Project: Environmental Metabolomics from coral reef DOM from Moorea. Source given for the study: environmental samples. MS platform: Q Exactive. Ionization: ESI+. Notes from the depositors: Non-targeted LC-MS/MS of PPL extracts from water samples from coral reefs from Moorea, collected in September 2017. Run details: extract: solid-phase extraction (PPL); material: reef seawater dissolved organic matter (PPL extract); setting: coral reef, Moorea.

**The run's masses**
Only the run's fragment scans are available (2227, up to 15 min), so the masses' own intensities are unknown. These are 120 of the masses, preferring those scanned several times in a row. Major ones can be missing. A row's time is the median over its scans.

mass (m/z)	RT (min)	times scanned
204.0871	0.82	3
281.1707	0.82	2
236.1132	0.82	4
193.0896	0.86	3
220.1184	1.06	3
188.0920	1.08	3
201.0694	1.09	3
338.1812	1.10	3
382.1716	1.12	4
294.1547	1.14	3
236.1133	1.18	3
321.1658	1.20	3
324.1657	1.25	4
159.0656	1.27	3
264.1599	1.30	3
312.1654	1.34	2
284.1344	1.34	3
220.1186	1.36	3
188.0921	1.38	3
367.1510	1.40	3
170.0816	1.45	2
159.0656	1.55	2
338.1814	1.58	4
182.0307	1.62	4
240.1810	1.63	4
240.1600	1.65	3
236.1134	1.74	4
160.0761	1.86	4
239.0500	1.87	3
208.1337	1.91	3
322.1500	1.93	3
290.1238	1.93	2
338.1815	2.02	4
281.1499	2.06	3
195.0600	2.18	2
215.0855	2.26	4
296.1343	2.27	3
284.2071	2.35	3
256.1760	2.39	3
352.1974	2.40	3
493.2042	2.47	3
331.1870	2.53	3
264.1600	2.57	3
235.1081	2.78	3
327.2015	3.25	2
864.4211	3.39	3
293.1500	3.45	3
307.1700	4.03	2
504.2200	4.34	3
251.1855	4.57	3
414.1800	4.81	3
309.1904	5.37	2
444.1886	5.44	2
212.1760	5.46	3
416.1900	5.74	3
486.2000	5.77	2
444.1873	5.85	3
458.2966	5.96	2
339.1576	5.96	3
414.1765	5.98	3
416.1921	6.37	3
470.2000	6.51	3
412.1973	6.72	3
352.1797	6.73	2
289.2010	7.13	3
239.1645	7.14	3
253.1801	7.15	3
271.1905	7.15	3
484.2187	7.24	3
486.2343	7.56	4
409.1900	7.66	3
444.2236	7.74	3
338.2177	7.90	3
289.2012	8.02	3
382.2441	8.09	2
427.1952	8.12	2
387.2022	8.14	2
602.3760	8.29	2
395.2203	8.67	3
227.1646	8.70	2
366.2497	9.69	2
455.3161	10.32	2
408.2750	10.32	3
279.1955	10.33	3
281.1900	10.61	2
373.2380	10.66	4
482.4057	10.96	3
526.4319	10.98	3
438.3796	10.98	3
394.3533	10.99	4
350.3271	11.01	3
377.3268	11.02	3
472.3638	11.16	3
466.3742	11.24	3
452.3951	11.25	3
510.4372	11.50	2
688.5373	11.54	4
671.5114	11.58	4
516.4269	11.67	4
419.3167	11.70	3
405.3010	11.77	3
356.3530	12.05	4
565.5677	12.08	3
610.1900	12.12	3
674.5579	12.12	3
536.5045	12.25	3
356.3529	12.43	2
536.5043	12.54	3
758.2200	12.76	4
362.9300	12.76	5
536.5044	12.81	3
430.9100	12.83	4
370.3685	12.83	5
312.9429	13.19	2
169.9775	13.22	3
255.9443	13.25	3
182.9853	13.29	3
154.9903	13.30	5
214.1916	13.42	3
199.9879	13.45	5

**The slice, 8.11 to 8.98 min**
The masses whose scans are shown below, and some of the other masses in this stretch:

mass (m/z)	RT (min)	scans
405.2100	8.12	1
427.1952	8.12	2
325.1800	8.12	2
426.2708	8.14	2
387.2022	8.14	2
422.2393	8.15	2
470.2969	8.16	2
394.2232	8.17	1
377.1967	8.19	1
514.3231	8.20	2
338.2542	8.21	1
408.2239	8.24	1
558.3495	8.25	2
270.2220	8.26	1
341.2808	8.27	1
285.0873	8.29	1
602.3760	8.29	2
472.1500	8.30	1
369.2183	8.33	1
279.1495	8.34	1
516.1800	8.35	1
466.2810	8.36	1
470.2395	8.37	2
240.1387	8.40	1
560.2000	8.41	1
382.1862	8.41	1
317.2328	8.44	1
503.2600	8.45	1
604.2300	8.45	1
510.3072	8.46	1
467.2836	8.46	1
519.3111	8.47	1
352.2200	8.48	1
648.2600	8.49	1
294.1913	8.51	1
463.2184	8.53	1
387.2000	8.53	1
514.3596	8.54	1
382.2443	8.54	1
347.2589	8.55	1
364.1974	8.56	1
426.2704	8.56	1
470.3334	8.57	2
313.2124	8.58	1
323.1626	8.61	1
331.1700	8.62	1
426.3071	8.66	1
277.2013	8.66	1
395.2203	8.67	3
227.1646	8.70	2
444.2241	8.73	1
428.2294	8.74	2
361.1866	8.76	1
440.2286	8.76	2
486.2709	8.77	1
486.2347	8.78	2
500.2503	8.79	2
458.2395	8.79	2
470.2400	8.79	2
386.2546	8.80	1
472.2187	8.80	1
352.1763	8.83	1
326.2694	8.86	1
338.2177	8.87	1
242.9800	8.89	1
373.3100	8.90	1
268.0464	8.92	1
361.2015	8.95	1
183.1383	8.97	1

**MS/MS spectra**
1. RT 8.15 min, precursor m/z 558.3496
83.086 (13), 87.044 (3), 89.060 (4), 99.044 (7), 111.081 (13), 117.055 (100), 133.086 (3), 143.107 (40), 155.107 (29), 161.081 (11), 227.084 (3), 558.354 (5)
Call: Likely formula C25H48O12 ([M+NH4]+, ion C25H52NO12+). Estimated probability 0.98.
Peak assignments:
  83.086 C6H11+
  99.044 C5H7O2+
  111.081 C7H11O+
  117.055 C5H9O3+
  143.107 C8H15O2+
  155.107 C9H15O2+
  161.081 C7H13O4+
  558.354 C25H52NO12+ precursor

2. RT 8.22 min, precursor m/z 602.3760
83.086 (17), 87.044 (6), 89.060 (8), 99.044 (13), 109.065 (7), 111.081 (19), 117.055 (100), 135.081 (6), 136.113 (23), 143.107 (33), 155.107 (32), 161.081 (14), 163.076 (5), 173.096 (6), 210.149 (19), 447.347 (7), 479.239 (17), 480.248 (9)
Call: The ion is C27H56NO13+. Estimated probability 0.92.
Peak assignments:
  83.086 C6H11+
  87.044 C4H7O2+
  89.060 C4H9O2+
  99.044 C5H7O2+
  109.065 C7H9O+
  111.081 C7H11O+
  117.055 C5H9O3+
  135.081 C9H11O+
  143.107 C8H15O2+
  155.107 C9H15O2+
  161.081 C7H13O4+
  163.076 C10H11O2+
  173.096 C12H13O+
  210.149 C12H20NO2+

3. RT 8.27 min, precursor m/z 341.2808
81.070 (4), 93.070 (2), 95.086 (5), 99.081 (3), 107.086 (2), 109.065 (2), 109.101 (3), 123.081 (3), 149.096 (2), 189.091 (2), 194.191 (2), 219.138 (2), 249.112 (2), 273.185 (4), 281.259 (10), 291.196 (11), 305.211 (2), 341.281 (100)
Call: Tentative composition C19H37N2O3+. This ion alone may not settle the call. Estimated probability 0.81.
Peak assignments:
  81.070 C6H9+
  93.070 C7H9+
  95.086 C7H11+
  99.081 C6H11O+
  107.086 C8H11+
  109.065 C7H9O+
  109.101 C8H13+
  123.081 C8H11O+
  149.096 C10H13O+
  194.191 C13H24N+ (C6H13NO3 lost)
  281.259 C17H33N2O+ (C2H4O2 lost)
  341.281 C19H37N2O3+ precursor

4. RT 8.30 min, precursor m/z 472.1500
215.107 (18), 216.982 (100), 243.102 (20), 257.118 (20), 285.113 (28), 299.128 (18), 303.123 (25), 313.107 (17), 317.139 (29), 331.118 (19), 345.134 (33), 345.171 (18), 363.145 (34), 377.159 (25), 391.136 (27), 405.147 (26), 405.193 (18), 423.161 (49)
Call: Formula: undetermined. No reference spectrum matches.

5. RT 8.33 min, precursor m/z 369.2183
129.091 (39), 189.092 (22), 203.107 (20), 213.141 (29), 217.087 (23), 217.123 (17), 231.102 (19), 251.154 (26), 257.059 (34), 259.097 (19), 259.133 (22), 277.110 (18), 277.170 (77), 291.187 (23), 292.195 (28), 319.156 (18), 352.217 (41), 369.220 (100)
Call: Likely formula C22H28N2O3 ([M+H]+, ion C22H29N2O3+). Estimated probability 0.71.
Peak assignments:
  129.091 C7H13O2+
  189.092 C12H13O2+ (C10H16N2O lost)
  203.107 C13H15O2+ (C9H14N2O lost)
  217.087 C13H13O3+ (C9H16N2 lost)
  217.123 C14H17O2+ (C8H12N2O lost)
  231.102 C14H15O3+ (C8H14N2 lost)
  251.154 C17H19N2+ (C5H10O3 lost)
  259.133 C16H19O3+ (C6H10N2 lost)
  277.170 C19H21N2+ (C3H8O3 lost)
  319.156 C21H21NO2+•
  369.220 C22H29N2O3+ precursor

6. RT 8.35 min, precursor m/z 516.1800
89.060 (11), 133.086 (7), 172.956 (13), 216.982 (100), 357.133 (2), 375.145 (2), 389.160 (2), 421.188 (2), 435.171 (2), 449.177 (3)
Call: Fragments with one fitting formula: 133.086 C6H13O3+, 89.060 C4H9O2+. Formula: undetermined. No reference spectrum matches.

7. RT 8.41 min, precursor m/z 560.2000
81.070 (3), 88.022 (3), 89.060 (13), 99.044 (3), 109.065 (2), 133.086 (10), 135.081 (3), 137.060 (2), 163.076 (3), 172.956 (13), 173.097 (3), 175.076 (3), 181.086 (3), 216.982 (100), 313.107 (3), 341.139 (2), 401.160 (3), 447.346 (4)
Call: Fragments with one fitting formula: 133.086 C6H13O3+, 89.060 C4H9O2+. Formula: undetermined. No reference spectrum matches.

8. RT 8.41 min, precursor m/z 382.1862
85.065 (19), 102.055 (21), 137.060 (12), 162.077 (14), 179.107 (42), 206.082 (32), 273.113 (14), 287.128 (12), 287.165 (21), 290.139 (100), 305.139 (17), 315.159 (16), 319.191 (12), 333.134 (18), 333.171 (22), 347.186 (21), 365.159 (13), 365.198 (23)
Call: Tentative composition C19H28NO7+. Estimated probability 0.88.
Peak assignments:
  85.065 C5H9O+
  102.055 C4H8NO2+
  137.060 C8H9O2+
  162.077 C6H12NO4+
  179.107 C11H15O2+
  206.082 C11H12NO3+ (C8H16O4 lost)
  273.113 C16H17O4+
  287.128 C17H19O4+
  287.165 C18H23O3+ (CH5NO4 lost)
  290.139 C16H20NO4+ (C3H8O3 lost)
  305.139 C17H21O5+ (C2H7NO2 lost)
  333.134 C18H21O6+
  365.159 C19H25O7+ (NH3 lost)

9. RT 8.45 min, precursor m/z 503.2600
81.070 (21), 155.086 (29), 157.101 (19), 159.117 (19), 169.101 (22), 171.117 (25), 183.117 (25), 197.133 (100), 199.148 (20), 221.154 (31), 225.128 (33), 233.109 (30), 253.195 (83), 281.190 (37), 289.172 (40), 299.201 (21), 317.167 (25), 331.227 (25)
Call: Fragments with one fitting formula: 171.117 C13H15+, 169.101 C13H13+, 159.117 C12H15+, 157.101 C12H13+, 155.086 C12H11+, 81.070 C6H9+. Formula: undetermined. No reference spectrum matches.

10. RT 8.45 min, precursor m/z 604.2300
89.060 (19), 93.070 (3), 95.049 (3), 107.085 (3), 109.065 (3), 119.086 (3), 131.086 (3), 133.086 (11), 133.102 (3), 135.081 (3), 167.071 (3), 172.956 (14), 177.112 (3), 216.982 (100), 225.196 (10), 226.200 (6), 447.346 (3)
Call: Fragments with one fitting formula: 133.086 C6H13O3+, 89.060 C4H9O2+. Formula: undetermined. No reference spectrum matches.

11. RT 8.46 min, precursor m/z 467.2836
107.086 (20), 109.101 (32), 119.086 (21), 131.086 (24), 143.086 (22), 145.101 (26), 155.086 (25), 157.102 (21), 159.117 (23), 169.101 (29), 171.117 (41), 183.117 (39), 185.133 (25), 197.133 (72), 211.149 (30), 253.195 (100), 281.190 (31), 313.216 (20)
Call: Fragments with one fitting formula: 171.117 C13H15+, 169.101 C13H13+, 159.117 C12H15+, 157.102 C12H13+, 155.086 C12H11+, 145.101 C11H13+, 143.086 C11H11+, 131.086 C10H11+, 119.086 C9H11+, 109.101 C8H13+, 107.086 C8H11+. Formula: undetermined. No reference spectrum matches.

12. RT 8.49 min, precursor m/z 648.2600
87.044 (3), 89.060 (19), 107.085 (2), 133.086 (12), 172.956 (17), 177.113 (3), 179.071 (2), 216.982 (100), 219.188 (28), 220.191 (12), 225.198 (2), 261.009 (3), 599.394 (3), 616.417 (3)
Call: Fragments with one fitting formula: 133.086 C6H13O3+, 89.060 C4H9O2+. Formula: undetermined. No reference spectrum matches.

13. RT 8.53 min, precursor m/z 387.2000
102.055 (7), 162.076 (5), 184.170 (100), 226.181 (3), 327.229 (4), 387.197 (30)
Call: Tentative composition C17H32NaO8+. This ion alone may not settle the call.

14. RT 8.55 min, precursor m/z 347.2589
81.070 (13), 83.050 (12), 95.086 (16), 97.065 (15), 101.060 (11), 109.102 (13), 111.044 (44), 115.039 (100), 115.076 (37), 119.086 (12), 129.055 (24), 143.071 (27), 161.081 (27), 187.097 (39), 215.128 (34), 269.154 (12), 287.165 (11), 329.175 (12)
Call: Tentative composition C22H35O3+. Estimated probability 0.59.
Peak assignments:
  81.070 C6H9+
  83.050 C5H7O+
  95.086 C7H11+
  97.065 C6H9O+
  101.060 C5H9O2+
  109.102 C8H13+
  111.044 C6H7O2+
  115.039 C5H7O3+
  115.076 C6H11O2+
  119.086 C9H11+
  129.055 C6H9O3+
  143.071 C7H11O3+

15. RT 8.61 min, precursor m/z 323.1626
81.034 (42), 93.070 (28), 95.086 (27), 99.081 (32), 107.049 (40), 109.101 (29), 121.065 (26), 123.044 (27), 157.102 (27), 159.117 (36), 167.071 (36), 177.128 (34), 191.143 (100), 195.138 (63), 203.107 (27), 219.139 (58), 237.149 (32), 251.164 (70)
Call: Fragments with one fitting formula: 167.071 C9H11O3+, 159.117 C12H15+, 157.102 C12H13+, 123.044 C7H7O2+, 121.065 C8H9O+, 109.101 C8H13+, 107.049 C7H7O+, 99.081 C6H11O+, 95.086 C7H11+, 93.070 C7H9+, 81.034 C5H5O+. Tentative formulas, best first: C19H24NaO3+, score 0.11. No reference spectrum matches.

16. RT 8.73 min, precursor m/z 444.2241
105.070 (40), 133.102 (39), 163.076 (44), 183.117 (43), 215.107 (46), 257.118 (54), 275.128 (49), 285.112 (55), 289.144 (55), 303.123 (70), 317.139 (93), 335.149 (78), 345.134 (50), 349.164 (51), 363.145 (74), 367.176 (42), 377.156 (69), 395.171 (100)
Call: Likely calcium adduct ion: CaC18H39NO7Na+. Estimated probability 0.56.

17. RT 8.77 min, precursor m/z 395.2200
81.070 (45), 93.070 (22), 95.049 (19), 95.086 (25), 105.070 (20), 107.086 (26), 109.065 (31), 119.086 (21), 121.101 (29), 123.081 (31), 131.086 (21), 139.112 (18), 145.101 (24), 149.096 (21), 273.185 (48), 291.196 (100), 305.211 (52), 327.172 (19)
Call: Fragments with one fitting formula: 149.096 C10H13O+, 145.101 C11H13+, 139.112 C9H15O+, 131.086 C10H11+, 123.081 C8H11O+, 121.101 C9H13+, 119.086 C9H11+, 109.065 C7H9O+, 107.086 C8H11+, 105.070 C8H9+, 95.086 C7H11+, 95.049 C6H7O+, 93.070 C7H9+, 81.070 C6H9+. Tentative formulas, best first: C23H32NaO4+, score 0.12. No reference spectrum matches.

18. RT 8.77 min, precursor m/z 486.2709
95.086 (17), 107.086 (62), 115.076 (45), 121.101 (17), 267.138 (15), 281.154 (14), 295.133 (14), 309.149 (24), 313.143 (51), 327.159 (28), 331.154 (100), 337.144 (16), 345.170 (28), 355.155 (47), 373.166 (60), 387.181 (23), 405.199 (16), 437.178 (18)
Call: Tentative composition C24H40NO9+. This scan alone may not settle the call. Estimated probability 0.78.
Peak assignments:
  95.086 C7H11+
  107.086 C8H11+
  115.076 C6H11O2+
  121.101 C9H13+
  267.138 C18H19O2+
  355.155 C21H23O5+
  373.166 C21H25O6+
  387.181 C22H27O6+
  405.199 C18H31NO9+•

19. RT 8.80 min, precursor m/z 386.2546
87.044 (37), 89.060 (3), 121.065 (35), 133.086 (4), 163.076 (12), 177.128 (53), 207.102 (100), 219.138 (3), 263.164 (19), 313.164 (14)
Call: Likely Cc1cc(CCC(=O)OCCOCCOCCO)cc(C(C)(C)C)c1O (C20H32O6, [M+NH4]+). Estimated probability 0.80.
Peak assignments:
  87.044 C4H7O2+
  121.065 C8H9O+
  163.076 C10H11O2+
  177.128 C12H17O+ from *Cc1cc(C)c(O)c(C(C)(C)C)c1
  207.102 C12H15O3+
  313.164 C16H25O6+ from *c1cc(CCC(=O)OCCOCCOCCO)cc(C)c1O
Structure candidates for C20H32O6 [M+NH4]+, most likely first:
  Cc1cc(CCC(=O)OCCOCCOCCO)cc(C(C)(C)C)c1O 0.80
  something else 0.20

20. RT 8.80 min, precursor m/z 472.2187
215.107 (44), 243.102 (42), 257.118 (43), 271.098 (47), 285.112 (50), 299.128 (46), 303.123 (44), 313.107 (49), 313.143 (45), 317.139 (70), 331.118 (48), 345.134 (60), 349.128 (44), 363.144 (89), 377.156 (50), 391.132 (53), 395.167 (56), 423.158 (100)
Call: The ion is C22H34NO10+.

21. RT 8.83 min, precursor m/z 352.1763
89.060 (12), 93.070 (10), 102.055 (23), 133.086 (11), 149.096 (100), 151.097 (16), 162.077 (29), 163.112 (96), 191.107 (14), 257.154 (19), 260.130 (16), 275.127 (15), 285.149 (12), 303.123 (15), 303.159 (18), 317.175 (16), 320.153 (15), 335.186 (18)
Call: Tentative composition C18H26NO6+. Estimated probability 0.54.
Peak assignments:
  89.060 C4H9O2+
  93.070 C7H9+
  102.055 C4H8NO2+
  133.086 C6H13O3+
  149.096 C10H13O+
  151.097 C6H15O4+
  162.077 C6H12NO4+ (C12H14O2 lost)
  163.112 C11H15O+ (C7H11NO5 lost)
  191.107 C12H15O2+ (C6H11NO4 lost)
  257.154 C17H21O2+ (CH5NO4 lost)
  275.127 C16H19O4+ (C2H7NO2 lost)
  303.123 C17H19O5+

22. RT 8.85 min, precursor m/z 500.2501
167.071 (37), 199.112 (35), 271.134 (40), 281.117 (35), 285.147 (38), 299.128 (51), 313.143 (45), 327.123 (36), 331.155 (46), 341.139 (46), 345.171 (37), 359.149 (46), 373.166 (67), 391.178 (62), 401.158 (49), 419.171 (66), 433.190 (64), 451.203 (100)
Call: Likely formula C24H34O10 ([M+NH4]+, ion C24H38NO10+).

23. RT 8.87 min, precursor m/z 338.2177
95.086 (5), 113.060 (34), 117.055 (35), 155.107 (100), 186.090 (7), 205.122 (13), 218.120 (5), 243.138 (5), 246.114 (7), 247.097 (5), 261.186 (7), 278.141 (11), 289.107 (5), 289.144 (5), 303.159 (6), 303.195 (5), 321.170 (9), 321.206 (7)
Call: Likely formula C15H28O7 ([M+NH4]+, ion C15H32NO7+). This scan alone may not settle the call. Estimated probability 0.89.
Peak assignments:
  95.086 C7H11+
  113.060 C6H9O2+
  117.055 C5H9O3+
  155.107 C9H15O2+
  205.122 C13H17O2+

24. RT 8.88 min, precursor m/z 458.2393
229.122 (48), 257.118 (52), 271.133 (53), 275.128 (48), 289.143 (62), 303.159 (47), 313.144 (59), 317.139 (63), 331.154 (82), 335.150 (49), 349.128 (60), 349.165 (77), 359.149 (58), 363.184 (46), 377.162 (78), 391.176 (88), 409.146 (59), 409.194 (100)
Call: Likely calcium adduct ion: CaC17H39N4O6Na+. Estimated probability 0.77.

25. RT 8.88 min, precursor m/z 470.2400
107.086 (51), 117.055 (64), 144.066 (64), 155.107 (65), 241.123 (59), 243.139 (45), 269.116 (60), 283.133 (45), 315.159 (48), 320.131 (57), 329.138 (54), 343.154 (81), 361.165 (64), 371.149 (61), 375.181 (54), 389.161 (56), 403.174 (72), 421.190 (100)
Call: The ion is C23H36NO9+. Estimated probability 1.00.
Peak assignments:
  107.086 C8H11+
  117.055 C5H9O3+
  155.107 C9H15O2+
  241.123 C16H17O2+
  243.139 C16H19O2+
  343.154 C20H23O5+
  361.165 C20H25O6+
  371.149 C21H23O6+
  375.181 C21H27O6+
  389.161 C21H25O7+
  403.174 C22H27O7+

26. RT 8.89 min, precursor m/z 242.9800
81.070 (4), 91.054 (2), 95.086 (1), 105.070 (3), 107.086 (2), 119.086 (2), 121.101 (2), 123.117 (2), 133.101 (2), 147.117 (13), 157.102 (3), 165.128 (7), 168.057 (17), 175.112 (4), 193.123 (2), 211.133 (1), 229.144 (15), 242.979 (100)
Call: Formula: undetermined. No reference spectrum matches.

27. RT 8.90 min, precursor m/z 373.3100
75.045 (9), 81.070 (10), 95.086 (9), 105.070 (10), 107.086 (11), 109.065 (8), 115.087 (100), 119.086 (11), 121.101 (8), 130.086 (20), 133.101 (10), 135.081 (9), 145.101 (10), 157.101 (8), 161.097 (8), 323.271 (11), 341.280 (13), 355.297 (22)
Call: Fragments with one fitting formula: 157.101 C12H13+, 145.101 C11H13+, 135.081 C9H11O+, 133.101 C10H13+, 130.086 C6H12NO2+, 121.101 C9H13+, 119.086 C9H11+, 115.087 C5H11N2O+, 109.065 C7H9O+, 107.086 C8H11+, 105.070 C8H9+, 95.086 C7H11+, 81.070 C6H9+, 75.045 C3H7O2+. Formula: undetermined. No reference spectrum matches.

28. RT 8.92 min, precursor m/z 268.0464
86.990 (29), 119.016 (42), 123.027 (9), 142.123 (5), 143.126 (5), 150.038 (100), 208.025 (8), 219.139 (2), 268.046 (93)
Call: Tentative formulas, best first: C12H14NO2S2+, score 0.89. The first would be C12H13NO2S2 as [M+H]+. If C12H14NO2S2+: fragments: 208.025 C10H10NS2+, 150.038 C8H8NS+, 123.027 C7H7S+, 119.016 C4H7O2S+, 86.990 C3H3OS+. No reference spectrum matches.

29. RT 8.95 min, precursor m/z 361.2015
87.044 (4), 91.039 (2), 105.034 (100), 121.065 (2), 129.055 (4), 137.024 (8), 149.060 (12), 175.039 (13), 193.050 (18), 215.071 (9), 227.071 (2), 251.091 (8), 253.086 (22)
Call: Likely formula C21H28O5 ([M+H]+, ion C21H29O5+). Estimated probability 0.78.
Peak assignments:
  87.044 C4H7O2+
  105.034 C7H5O+
  129.055 C6H9O3+
  137.024 C7H5O3+
  149.060 C9H9O2+
  175.039 C10H7O3+ (C11H22O2 lost)
  193.050 C10H9O4+ (C11H20O lost)
  215.071 C13H11O3+ (C8H18O2 lost)
  251.091 C13H15O5+ (C8H14 lost)

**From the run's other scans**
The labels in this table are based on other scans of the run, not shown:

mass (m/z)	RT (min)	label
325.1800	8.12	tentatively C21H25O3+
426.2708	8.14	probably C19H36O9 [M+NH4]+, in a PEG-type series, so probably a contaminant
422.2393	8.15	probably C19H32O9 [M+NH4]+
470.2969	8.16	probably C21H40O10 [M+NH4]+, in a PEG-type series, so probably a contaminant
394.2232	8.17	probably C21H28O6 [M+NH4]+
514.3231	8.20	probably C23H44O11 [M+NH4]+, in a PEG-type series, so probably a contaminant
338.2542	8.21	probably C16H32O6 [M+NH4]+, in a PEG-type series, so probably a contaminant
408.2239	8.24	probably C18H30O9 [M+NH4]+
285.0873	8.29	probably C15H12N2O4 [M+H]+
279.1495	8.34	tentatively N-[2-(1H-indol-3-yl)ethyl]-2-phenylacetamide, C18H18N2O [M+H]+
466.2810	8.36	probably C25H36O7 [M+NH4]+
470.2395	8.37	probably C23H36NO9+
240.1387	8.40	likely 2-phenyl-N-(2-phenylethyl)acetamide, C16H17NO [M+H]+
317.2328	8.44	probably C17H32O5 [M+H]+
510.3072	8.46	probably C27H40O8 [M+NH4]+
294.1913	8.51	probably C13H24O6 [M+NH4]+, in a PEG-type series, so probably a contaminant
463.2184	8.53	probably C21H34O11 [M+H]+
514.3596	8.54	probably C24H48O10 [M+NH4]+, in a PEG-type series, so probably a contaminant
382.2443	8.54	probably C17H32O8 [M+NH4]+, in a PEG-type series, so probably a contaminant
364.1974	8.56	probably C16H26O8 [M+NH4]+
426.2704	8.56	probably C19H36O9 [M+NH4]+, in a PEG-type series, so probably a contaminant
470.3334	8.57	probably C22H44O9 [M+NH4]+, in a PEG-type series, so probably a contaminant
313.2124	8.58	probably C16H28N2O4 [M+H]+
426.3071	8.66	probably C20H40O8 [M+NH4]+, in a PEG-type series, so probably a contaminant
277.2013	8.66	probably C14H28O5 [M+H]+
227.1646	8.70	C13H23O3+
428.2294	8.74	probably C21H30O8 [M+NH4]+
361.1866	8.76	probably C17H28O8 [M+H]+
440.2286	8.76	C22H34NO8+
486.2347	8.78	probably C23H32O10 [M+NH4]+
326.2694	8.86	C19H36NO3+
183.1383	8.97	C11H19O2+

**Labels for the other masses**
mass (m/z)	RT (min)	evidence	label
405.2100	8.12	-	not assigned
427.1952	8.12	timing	probably [M+Na]+ of the molecule that gives 422.2393 (C19H32O9)
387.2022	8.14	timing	probably [M+H-H2O]+ of the molecule that gives 422.2393 (C19H32O9)
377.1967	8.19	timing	probably [M+H]+ of the molecule that gives 394.2232 (C21H28O6)
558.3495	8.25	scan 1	probably C25H48O12 [M+NH4]+, in a PEG-type series, so probably a contaminant
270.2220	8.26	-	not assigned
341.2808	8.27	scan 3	tentatively C19H37N2O3+
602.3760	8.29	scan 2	C27H56NO13+, in a PEG-type series, so probably a contaminant
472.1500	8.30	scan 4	not assigned
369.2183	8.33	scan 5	probably C22H28N2O3 [M+H]+
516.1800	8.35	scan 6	not assigned
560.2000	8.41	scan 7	not assigned
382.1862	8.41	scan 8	tentatively C19H28NO7+
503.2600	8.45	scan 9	not assigned
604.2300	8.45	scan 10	not assigned
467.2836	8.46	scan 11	not assigned
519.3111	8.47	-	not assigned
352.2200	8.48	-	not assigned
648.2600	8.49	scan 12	not assigned
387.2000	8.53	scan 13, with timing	probably [M+Na]+ of the molecule that gives 382.2443 (C17H32O8), in a PEG-type series, so probably a contaminant
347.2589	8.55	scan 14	tentatively C22H35O3+
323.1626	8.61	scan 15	not assigned
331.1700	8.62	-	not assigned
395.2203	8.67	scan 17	not assigned
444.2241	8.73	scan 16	probably a calcium adduct ion
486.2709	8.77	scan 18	tentatively C24H40NO9+
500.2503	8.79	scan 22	probably C24H34O10 [M+NH4]+
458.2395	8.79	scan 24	probably a calcium adduct ion
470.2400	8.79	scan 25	C23H36NO9+
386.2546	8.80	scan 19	likely Cc1cc(CCC(=O)OCCOCCOCCO)cc(C(C)(C)C)c1O, C20H32O6 [M+NH4]+, usually a lab contaminant
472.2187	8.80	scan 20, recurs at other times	probably C22H34NO10+ (perhaps background, or a peak's tail)
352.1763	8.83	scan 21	tentatively C18H26NO6+
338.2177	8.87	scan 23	probably C15H28O7 [M+NH4]+, in a PEG-type series, so probably a contaminant
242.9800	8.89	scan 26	not assigned
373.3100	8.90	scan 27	not assigned
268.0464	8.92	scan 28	not assigned
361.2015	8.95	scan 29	probably C21H28O5 [M+H]+

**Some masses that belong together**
- At 8.15 min, 3 masses probably come from one molecule, C19H32O9: 422.2393 [M+NH4]+, 427.1952 [M+Na]+ and 387.2022 [M+H-H2O]+.
- At 8.17 min, 2 masses probably come from one molecule, C21H28O6: 394.2232 [M+NH4]+ and 377.1967 [M+H]+.
- At 8.54 min, 2 masses probably come from one molecule, C17H32O8, in a PEG-type series, so probably a contaminant: 382.2443 [M+NH4]+ and 387.2000 [M+Na]+.